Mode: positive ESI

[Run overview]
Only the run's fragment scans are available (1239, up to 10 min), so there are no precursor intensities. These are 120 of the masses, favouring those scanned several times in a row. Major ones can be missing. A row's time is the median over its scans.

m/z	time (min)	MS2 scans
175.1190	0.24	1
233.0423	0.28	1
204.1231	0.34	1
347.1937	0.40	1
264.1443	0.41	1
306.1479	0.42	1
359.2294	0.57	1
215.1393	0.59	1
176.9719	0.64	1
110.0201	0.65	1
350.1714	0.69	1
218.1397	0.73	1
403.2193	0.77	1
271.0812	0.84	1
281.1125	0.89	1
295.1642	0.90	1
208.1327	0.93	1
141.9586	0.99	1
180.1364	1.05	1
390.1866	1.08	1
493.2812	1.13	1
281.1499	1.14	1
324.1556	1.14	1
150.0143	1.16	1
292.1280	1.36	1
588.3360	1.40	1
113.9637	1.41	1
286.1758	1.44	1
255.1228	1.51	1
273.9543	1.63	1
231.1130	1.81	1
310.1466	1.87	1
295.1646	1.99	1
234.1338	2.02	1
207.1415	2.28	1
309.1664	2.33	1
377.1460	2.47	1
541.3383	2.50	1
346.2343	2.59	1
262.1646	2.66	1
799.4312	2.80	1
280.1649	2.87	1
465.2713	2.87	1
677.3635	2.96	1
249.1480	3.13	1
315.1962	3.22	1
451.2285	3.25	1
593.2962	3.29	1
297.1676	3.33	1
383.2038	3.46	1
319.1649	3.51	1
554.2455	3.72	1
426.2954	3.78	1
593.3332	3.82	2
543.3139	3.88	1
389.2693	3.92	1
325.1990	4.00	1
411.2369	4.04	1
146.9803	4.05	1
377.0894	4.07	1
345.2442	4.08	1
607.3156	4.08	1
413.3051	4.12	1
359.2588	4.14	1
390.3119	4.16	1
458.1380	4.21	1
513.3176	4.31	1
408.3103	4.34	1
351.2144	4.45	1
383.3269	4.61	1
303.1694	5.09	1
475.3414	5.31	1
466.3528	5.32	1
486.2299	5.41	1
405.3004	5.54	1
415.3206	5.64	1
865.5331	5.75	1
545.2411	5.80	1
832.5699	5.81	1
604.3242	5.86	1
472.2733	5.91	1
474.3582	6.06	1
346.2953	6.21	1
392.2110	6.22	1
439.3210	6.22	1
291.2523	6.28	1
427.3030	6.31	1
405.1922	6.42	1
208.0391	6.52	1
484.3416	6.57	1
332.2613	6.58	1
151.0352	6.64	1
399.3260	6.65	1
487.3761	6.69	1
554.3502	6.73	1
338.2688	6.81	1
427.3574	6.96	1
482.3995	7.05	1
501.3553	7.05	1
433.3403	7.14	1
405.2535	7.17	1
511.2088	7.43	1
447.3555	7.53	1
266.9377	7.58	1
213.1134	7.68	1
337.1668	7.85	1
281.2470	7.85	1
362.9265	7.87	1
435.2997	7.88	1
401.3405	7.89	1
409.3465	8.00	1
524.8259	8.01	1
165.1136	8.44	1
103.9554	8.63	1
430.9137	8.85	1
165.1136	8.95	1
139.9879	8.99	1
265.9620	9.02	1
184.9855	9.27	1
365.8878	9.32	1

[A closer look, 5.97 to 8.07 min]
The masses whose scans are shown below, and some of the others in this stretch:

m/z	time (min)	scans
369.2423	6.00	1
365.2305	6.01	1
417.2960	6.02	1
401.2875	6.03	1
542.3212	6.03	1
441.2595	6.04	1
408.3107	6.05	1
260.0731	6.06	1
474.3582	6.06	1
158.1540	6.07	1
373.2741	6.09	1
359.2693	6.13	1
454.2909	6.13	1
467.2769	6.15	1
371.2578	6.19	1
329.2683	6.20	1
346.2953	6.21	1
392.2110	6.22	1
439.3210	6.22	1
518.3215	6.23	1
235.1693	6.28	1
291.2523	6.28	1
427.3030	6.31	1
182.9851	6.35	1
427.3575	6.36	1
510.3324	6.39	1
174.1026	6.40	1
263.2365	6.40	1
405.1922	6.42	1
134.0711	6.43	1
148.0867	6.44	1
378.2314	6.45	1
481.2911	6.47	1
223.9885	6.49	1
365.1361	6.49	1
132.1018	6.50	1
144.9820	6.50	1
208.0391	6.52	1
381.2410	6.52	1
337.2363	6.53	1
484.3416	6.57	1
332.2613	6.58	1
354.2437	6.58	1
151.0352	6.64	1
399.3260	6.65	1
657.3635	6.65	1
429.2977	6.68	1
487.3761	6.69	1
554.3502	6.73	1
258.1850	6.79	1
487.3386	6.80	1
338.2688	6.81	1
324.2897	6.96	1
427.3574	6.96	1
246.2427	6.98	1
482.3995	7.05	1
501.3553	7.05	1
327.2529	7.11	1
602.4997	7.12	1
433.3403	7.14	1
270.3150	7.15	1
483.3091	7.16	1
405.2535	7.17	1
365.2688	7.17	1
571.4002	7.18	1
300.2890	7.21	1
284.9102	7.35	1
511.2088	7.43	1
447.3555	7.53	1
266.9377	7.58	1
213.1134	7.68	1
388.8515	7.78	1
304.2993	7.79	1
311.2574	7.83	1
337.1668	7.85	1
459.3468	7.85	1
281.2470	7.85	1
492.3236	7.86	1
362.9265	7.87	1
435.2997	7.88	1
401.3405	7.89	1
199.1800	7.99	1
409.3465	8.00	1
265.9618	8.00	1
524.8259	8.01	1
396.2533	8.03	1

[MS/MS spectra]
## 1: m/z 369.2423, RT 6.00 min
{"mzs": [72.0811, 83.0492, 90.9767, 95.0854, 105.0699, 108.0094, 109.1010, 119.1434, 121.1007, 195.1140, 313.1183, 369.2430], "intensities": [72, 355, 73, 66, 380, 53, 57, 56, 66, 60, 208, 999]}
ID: Tentative composition C24H33O3+. Another ion of the same compound would help confirm this.
Annotated peaks:
  83.0492 C5H7O+
  95.0854 C7H11+
  105.0699 C8H9+
  109.1010 C8H13+
  121.1007 C9H13+
  369.2430 C24H33O3+ (precursor)

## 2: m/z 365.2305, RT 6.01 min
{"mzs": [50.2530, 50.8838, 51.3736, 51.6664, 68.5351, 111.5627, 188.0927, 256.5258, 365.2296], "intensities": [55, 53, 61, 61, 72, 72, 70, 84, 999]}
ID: Tentative composition C19H34NaO5+. Another ion of the same compound would help confirm this.

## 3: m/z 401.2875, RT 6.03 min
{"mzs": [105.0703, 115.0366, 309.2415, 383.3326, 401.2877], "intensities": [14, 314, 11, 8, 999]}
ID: Ion C20H42NaO6+, likely [M+Na]+ of C20H42O6; structure open.
Annotated peaks:
  105.0703 C8H9+
  115.0366 C3H8NaO3+
  401.2877 C20H42NaO6+ (precursor)

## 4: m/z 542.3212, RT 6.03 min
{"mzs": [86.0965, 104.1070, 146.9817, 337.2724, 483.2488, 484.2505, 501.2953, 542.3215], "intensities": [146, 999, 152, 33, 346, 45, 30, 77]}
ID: Ion C26H50NNaO7P+, likely [M+Na]+ of C26H50NO7P; structure open. Likely class: Glycerophospholipids.
Annotated peaks:
  86.0965 C5H12N+
  104.1070 C5H14NO+
  146.9817 C2H5NaO4P+
  483.2488 C23H41NaO7P+ (loss of C3H9N)
  542.3215 C26H50NNaO7P+ (precursor)

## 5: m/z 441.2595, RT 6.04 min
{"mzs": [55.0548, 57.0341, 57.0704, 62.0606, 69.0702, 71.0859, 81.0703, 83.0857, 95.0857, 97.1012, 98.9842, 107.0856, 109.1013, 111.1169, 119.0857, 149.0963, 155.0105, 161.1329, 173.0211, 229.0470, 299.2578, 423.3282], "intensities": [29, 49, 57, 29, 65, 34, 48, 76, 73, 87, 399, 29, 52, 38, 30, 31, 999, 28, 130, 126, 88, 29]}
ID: A weak lead: LPG O-14:1, C20H41O8P, [M+H]+.
Annotated peaks:
  57.0341 C3H5O+
  57.0704 C4H9+
  69.0702 C5H9+
  81.0703 C6H9+
  83.0857 C6H11+
  95.0857 C7H11+
  97.1012 C7H13+
  98.9842 H4O4P+
  109.1013 C8H13+
  155.0105 C3H8O5P+
  173.0211 C3H10O6P+
  229.0470 C6H14O7P+
  299.2578 C18H35O3+

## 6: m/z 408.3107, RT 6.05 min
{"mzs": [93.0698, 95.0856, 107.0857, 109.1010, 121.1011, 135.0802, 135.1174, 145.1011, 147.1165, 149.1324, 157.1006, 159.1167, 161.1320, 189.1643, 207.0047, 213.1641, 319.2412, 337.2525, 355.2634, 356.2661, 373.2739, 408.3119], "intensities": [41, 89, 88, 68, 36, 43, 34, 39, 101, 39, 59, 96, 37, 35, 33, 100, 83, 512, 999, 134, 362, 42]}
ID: [M+NH4]+ of C24H38O4; a weak lead is 7alpha-hydroxy-3-oxo-5beta-cholan-24-oate, CC(CCC(=O)O)C1CCC2C3C(O)CC4CC(=O)CCC4(C)C3CCC12C or something close to it. Likely class: Steroids and steroid derivatives.
Annotated peaks:
  93.0698 C7H9+
  95.0856 C7H11+
  107.0857 C8H11+
  109.1010 C8H13+
  135.0802 C9H11O+
  147.1165 C11H15+
  157.1006 C12H13+
  159.1167 C12H15+
  213.1641 C16H21+
  319.2412 C24H31+
  337.2525 C24H33O+
  355.2634 C24H35O2+ (loss of 2 H2O + NH3)
  373.2739 C24H37O3+ (loss of H2O + NH3)
  408.3119 C24H42NO4+ (precursor)

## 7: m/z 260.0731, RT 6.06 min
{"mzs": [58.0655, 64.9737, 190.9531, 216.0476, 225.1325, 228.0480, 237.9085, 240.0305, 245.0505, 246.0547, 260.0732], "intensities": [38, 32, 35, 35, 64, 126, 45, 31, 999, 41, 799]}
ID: Tentative composition C14H14NO2S+.
Annotated peaks:
  228.0480 C13H10NOS+ (loss of CH4O)
  245.0505 C13H11NO2S+•
  260.0732 C14H14NO2S+ (precursor)

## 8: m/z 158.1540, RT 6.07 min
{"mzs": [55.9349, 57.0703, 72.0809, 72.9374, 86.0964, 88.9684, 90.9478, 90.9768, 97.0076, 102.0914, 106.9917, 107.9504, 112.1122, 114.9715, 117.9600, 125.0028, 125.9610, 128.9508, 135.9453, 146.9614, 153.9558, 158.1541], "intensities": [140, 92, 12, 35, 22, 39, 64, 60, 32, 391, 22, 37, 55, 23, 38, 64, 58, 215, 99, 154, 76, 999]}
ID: Ion C9H20NO+, likely [M+H]+ of C9H19NO; structure open.

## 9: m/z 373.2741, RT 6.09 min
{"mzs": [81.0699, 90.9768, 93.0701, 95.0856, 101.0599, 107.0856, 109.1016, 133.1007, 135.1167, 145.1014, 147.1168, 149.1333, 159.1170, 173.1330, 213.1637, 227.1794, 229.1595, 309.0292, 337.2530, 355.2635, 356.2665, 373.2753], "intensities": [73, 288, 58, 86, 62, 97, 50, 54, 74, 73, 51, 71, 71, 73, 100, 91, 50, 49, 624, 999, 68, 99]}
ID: Appears at about the same time as scan 6, and the two masses fit one molecule, C24H38O4, as [M+NH4]+ there and [M+H-H2O]+ here. So this ion is probably C24H37O3+.
Annotated peaks:
  81.0699 C6H9+
  93.0701 C7H9+
  95.0856 C7H11+
  101.0599 C5H9O2+
  107.0856 C8H11+
  109.1016 C8H13+
  133.1007 C10H13+
  135.1167 C10H15+
  145.1014 C11H13+
  147.1168 C11H15+
  149.1333 C11H17+
  159.1170 C12H15+
  173.1330 C13H17+
  213.1637 C16H21+
  227.1794 C17H23+
  229.1595 C16H21O+
  337.2530 C24H33O+ (loss of 2 H2O)
  355.2635 C24H35O2+ (loss of H2O)
  373.2753 C24H37O3+ (precursor)

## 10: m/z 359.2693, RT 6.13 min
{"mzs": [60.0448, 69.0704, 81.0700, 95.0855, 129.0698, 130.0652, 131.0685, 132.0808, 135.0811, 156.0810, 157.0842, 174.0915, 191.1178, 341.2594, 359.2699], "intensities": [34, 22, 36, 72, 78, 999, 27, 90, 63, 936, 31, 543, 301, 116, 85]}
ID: Ion C22H35N2O2+, likely [M+H]+ of C22H34N2O2; structure open.
Chance of each structure for C22H34N2O2 [M+H]+:
  CCCCCCCCCCC(=O)NC(CO)Cc1c[nH]c2ccccc12 (in silico) (21%)
  none of these (79%)
Annotated peaks:
  95.0855 C7H11+
  129.0698 C10H9+
  130.0652 C9H8N+
  132.0808 C9H10N+
  135.0811 C9H11O+
  156.0810 C11H10N+
  174.0915 C11H12NO+
  191.1178 C11H15N2O+
  341.2594 C22H33N2O+ (loss of H2O)
  359.2699 C22H35N2O2+ (precursor)

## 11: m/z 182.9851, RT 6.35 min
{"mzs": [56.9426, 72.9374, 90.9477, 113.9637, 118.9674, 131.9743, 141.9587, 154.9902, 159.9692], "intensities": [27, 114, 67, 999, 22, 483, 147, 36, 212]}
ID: Likely inorganic or metal-containing ion.

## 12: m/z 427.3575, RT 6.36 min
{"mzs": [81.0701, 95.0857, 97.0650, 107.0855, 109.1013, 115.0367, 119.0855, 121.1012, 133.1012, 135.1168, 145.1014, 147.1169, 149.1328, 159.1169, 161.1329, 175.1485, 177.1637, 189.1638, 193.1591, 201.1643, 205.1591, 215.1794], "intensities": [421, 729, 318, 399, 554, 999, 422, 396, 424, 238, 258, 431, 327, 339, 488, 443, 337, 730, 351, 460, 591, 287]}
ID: The ion is C29H47O2+.
Annotated peaks:
  81.0701 C6H9+
  95.0857 C7H11+
  97.0650 C6H9O+
  107.0855 C8H11+
  109.1013 C8H13+
  119.0855 C9H11+
  121.1012 C9H13+
  133.1012 C10H13+
  135.1168 C10H15+
  145.1014 C11H13+
  147.1169 C11H15+
  149.1328 C11H17+
  159.1169 C12H15+
  161.1329 C12H17+
  175.1485 C13H19+
  177.1637 C13H21+
  189.1638 C14H21+
  193.1591 C13H21O+
  201.1643 C15H21+
  205.1591 C14H21O+
  215.1794 C16H23+

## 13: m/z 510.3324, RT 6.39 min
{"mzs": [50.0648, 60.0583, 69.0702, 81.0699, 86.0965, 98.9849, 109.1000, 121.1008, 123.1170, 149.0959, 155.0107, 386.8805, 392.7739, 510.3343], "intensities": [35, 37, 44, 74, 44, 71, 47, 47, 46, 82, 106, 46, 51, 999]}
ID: Tentative composition C26H50NNaO5P+. Another ion of the same compound would help confirm this.
Annotated peaks:
  69.0702 C5H9+
  81.0699 C6H9+
  86.0965 C5H12N+
  121.1008 C9H13+
  123.1170 C9H15+
  149.0959 C10H13O+
  510.3343 C26H50NNaO5P+ (precursor)

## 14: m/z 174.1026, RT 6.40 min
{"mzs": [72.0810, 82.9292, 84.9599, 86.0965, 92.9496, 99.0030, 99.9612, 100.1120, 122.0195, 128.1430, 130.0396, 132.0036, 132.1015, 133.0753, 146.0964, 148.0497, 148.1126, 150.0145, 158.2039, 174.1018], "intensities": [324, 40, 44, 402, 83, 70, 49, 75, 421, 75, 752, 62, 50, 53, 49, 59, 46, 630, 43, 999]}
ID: Tentative composition C10H12N3+. The call may need more than this one scan.

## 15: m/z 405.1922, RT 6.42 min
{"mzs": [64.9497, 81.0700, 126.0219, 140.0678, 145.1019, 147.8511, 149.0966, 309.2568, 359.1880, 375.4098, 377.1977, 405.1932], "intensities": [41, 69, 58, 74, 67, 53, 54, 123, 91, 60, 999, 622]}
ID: Tentative composition C23H25N4O3+. A better scan would help confirm this.
Annotated peaks:
  81.0700 C6H9+
  145.1019 C11H13+
  149.0966 C10H13O+
  359.1880 C22H23N4O+ (loss of CH2O2)
  377.1977 C22H25N4O2+ (loss of CO)
  405.1932 C23H25N4O3+ (precursor)

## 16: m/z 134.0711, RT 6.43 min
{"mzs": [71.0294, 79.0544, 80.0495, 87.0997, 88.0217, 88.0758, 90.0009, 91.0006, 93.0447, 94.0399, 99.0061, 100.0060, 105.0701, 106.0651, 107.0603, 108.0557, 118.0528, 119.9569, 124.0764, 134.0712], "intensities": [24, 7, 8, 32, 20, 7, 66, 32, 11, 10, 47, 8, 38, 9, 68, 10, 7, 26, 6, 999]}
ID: Ion C7H8N3+, likely [M+H]+ of C7H7N3; structure open.

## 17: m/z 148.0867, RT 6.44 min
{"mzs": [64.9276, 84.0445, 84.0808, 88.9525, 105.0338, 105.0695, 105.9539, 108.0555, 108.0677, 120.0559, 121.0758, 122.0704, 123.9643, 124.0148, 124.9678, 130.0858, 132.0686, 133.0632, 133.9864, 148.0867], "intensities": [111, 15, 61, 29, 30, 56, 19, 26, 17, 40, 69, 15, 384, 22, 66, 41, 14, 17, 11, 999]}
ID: Tentative composition C8H10N3+. A better scan would help confirm this.

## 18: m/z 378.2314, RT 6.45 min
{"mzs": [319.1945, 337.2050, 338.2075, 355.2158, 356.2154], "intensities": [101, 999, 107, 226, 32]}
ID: Tentative formulas, best first: C18H36NO5S+, score 0.11.

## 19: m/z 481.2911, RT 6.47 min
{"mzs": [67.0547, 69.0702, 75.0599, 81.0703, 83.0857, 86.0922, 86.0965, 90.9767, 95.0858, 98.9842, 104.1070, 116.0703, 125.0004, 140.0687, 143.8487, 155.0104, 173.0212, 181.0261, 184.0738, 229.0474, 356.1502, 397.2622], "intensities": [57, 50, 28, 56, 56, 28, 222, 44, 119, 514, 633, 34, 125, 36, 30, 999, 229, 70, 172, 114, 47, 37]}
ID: Small ions: 104.1070 C5H14NO+, 95.0858 C7H11+, 86.0965 C5H12N+, 83.0857 C6H11+, 81.0703 C6H9+, 67.0547 C5H7+.

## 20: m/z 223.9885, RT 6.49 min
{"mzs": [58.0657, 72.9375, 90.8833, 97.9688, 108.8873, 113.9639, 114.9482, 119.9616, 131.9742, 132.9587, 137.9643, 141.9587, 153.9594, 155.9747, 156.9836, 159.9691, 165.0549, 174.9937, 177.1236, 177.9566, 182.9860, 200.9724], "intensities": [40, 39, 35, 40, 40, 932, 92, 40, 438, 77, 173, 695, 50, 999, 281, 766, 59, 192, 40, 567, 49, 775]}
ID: Likely inorganic or metal-containing ion.

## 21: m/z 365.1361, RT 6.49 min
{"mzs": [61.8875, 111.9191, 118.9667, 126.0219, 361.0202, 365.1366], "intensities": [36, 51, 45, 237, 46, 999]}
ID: Tentative composition C20H22NaO5+. A better scan would help confirm this.

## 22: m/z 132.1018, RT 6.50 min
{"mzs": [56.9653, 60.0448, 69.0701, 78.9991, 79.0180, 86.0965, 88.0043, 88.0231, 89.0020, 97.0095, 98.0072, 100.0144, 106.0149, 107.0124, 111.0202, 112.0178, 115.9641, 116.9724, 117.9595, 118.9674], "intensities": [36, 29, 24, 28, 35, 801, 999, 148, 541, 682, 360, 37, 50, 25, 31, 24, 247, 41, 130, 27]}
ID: The ion is C6H14NO2+. Much of the strong signal is not assigned to this ion.

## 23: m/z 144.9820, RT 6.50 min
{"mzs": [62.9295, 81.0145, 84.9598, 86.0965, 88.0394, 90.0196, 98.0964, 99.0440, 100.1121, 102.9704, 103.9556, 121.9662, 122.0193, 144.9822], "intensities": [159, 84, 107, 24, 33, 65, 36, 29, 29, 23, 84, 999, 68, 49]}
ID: Likely inorganic or metal-containing ion. A better scan would help confirm this.

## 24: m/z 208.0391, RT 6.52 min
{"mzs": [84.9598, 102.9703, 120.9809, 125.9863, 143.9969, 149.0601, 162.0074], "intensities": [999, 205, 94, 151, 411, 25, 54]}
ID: Reads as calcium adduct ion (CaC7H10N3O2+).

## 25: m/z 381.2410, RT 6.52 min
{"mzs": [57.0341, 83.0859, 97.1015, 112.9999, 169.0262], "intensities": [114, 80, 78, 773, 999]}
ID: Tentative composition C18H38O6P+.
Annotated peaks:
  57.0341 C3H5O+
  83.0859 C6H11+
  97.1015 C7H13+
  112.9999 CH6O4P+
  169.0262 C4H10O5P+

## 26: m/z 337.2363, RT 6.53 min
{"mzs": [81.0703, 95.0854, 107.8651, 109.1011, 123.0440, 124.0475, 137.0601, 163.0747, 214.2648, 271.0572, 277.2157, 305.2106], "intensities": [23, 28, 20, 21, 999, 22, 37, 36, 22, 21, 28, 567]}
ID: Tentative composition C20H33O4+.
Chance of each structure for C20H32O4 [M+H]+:
  COC(=O)CCCCCCCCCCCCc1cc(O)cc(O)c1 (in silico) (14%)
  none of these (86%)
Annotated peaks:
  123.0440 C7H7O2+
  305.2106 C19H29O3+ (loss of CH4O)

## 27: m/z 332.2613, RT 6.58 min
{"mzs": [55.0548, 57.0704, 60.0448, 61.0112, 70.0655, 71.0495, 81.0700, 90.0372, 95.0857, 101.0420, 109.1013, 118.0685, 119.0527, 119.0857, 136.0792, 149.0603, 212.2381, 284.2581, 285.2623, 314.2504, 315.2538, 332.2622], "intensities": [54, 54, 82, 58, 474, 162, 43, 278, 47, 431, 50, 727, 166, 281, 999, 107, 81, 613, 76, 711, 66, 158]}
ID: Ion C18H38NO2S+, likely [M+H]+ of C18H37NO2S; structure open.
Annotated peaks:
  55.0548 C4H7+
  57.0704 C4H9+
  60.0448 C2H6NO+
  61.0112 C2H5S+
  70.0655 C4H8N+
  71.0495 C4H7O+
  81.0700 C6H9+
  90.0372 C3H8NS+
  95.0857 C7H11+
  101.0420 C5H9S+
  109.1013 C8H13+
  118.0685 C5H12NS+
  119.0527 C5H11OS+
  119.0857 C9H11+
  136.0792 C5H14NOS+
  212.2381 C14H30N+
  284.2581 C17H34NO2+ (loss of CH4S)
  314.2504 C18H36NOS+ (loss of H2O)
  332.2622 C18H38NO2S+ (precursor)

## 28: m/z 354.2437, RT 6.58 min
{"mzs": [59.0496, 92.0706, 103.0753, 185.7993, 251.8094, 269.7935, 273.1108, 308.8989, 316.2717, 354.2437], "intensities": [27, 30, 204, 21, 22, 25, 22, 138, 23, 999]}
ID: Comes out with scan 27, and the two masses fit one molecule, C18H37NO2S, as [M+H]+ there and [M+Na]+ here. The ion is then C18H37NNaO2S+.
Annotated peaks:
  59.0496 C3H7O+
  92.0706 C3H10NO2+
  103.0753 C5H11O2+
  354.2437 C18H37NNaO2S+ (precursor)

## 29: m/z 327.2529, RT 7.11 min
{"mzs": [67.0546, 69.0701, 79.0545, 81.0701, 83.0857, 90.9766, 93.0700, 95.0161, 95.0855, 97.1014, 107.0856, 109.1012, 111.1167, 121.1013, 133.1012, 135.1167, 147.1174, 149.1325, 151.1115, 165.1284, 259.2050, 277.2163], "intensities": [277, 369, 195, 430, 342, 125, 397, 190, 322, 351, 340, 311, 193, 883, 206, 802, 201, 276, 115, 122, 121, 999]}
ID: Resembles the [M+H-H2O]+ spectrum of FA 18:1;O methyl ester (m/z 295.2632); the precursor differs by +O2. 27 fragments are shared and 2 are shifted. That gives C19H35O4+. The formula is firmer than the structure.
Annotated peaks:
  67.0546 C5H7+
  69.0701 C5H9+
  79.0545 C6H7+
  81.0701 C6H9+
  83.0857 C6H11+
  93.0700 C7H9+
  95.0855 C7H11+
  97.1014 C7H13+
  107.0856 C8H11+
  109.1012 C8H13+
  111.1167 C8H15+
  121.1013 C9H13+
  133.1012 C10H13+
  135.1167 C10H15+
  147.1174 C11H15+
  149.1325 C11H17+
  151.1115 C10H15O+
  165.1284 C11H17O+
  277.2163 C18H29O2+

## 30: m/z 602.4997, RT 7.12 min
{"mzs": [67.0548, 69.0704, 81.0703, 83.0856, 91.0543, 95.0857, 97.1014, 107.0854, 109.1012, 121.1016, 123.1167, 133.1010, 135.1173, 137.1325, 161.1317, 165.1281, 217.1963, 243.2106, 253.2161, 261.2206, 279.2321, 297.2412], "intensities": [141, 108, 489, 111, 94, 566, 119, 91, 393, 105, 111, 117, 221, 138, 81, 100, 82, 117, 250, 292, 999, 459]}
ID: The ion is C34H68NO7+.
Annotated peaks:
  67.0548 C5H7+
  69.0704 C5H9+
  81.0703 C6H9+
  83.0856 C6H11+
  91.0543 C7H7+
  95.0857 C7H11+
  97.1014 C7H13+
  107.0854 C8H11+
  109.1012 C8H13+
  121.1016 C9H13+
  123.1167 C9H15+
  133.1010 C10H13+
  135.1173 C10H15+
  137.1325 C10H17+
  161.1317 C12H17+
  165.1281 C11H17O+
  217.1963 C16H25+
  243.2106 C18H27+
  253.2161 C16H29O2+
  261.2206 C18H29O+
  279.2321 C18H31O2+

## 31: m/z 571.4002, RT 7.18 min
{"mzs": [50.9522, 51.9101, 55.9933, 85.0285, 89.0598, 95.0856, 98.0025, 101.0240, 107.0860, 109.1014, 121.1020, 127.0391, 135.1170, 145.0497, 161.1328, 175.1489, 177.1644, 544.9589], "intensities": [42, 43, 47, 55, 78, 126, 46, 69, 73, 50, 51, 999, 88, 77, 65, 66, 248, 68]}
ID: Tentative composition C35H55O6+.
Annotated peaks:
  85.0285 C4H5O2+
  95.0856 C7H11+
  101.0240 C4H5O3+
  107.0860 C8H11+
  109.1014 C8H13+
  121.1020 C9H13+
  127.0391 C6H7O3+
  135.1170 C10H15+
  145.0497 C6H9O4+
  161.1328 C12H17+
  175.1489 C13H19+
  177.1644 C13H21+

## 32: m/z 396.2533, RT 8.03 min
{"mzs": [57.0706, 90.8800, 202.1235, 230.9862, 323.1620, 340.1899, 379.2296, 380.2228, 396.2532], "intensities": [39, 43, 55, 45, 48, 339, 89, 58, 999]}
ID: The ion is C25H34NO3+.
Annotated peaks:
  57.0706 C4H9+
  202.1235 C13H16NO+
  340.1899 C21H26NO3+ (loss of C4H8)
  380.2228 C24H30NO3+ (loss of CH4)
  396.2532 C25H34NO3+ (precursor)

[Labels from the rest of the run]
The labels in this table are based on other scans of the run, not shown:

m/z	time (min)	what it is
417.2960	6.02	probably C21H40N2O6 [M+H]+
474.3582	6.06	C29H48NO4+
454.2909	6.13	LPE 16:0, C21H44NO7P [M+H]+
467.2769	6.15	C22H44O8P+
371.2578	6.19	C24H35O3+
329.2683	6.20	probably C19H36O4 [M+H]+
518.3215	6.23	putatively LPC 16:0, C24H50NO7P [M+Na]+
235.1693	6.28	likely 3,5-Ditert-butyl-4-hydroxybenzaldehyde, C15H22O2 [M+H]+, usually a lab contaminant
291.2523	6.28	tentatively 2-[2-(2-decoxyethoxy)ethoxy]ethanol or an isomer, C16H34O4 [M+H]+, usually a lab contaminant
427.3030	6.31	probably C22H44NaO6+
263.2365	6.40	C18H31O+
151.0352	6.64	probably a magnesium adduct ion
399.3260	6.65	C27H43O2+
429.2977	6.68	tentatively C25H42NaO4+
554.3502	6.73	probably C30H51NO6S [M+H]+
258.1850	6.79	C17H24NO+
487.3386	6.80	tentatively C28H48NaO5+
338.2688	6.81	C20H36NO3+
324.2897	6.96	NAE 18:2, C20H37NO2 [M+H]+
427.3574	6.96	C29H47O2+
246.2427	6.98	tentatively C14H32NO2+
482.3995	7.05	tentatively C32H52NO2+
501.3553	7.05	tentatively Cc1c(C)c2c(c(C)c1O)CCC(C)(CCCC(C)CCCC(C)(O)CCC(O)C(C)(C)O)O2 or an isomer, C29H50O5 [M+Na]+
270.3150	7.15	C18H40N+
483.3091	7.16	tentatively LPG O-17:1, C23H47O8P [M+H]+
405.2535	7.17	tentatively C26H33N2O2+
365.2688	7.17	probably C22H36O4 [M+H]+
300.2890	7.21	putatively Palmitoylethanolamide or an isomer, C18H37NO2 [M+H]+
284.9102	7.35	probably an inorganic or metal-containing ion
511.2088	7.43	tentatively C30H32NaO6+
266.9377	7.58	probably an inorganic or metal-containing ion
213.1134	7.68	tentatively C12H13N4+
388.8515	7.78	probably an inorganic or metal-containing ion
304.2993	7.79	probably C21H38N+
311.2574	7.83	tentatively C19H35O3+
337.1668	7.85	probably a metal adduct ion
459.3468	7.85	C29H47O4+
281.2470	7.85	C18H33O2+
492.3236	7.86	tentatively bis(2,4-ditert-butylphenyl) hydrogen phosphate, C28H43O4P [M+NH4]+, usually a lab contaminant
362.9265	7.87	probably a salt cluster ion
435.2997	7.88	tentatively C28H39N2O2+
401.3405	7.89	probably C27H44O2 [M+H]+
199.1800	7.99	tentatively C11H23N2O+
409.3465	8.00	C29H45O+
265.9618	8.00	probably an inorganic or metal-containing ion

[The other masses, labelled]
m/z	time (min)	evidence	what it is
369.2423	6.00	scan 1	tentatively C24H33O3+
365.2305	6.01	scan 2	tentatively C19H34NaO5+
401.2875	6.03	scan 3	probably C20H42O6 [M+Na]+
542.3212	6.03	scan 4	probably C26H50NO7P [M+Na]+
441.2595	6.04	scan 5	tentatively LPG O-14:1, C20H41O8P [M+H]+
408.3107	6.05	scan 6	tentatively 7alpha-hydroxy-3-oxo-5beta-cholan-24-oate or an isomer, C24H38O4 [M+NH4]+
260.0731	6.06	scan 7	tentatively C14H14NO2S+
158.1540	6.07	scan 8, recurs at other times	probably C9H19NO [M+H]+ (perhaps background, or a peak's tail)
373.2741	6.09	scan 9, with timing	probably [M+H-H2O]+ of the molecule that gives 408.3107 (tentatively 7alpha-hydroxy-3-oxo-5beta-cholan-24-oate or an isomer)
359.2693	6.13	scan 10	probably C22H34N2O2 [M+H]+
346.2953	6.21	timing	probably [M+NH4]+ of the molecule that gives 329.2683 (C19H36O4)
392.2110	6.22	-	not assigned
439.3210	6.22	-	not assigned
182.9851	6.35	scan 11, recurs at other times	probably an inorganic or metal-containing ion (perhaps background, or a peak's tail)
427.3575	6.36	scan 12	C29H47O2+
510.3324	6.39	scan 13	tentatively C26H50NNaO5P+
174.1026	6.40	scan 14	tentatively C10H12N3+
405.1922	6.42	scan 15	tentatively C23H25N4O3+
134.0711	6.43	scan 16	probably C7H7N3 [M+H]+
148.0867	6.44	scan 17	tentatively C8H10N3+
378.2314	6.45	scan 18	not assigned
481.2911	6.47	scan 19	not assigned
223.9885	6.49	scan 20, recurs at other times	probably an inorganic or metal-containing ion (perhaps background, or a peak's tail)
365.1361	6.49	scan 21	tentatively C20H22NaO5+
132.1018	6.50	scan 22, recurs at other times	probably C6H14NO2+ (the spectrum may be mixed) (perhaps background, or a peak's tail)
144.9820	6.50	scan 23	probably an inorganic or metal-containing ion
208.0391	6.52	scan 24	probably a calcium adduct ion
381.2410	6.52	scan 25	tentatively C18H38O6P+
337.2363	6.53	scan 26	tentatively C20H33O4+
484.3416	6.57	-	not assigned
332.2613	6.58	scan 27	probably C18H37NO2S [M+H]+
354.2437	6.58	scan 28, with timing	probably [M+Na]+ of the molecule that gives 332.2613 (C18H37NO2S)
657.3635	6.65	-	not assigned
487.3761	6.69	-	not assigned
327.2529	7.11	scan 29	C19H35O4+
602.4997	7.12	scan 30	C34H68NO7+
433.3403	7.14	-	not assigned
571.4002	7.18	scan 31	tentatively C35H55O6+
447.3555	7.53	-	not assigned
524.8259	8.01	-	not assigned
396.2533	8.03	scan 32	C25H34NO3+

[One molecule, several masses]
- At 6.05 min, 2 masses probably come from one molecule, tentatively 7alpha-hydroxy-3-oxo-5beta-cholan-24-oate or an isomer (C24H38O4): 408.3107 [M+NH4]+ and 373.2741 [M+H-H2O]+.
- At 6.20 min, 2 masses probably come from one molecule, C19H36O4: 329.2683 [M+H]+ and 346.2953 [M+NH4]+.
- At 6.58 min, 2 masses probably come from one molecule, C18H37NO2S: 332.2613 [M+H]+ and 354.2437 [M+Na]+.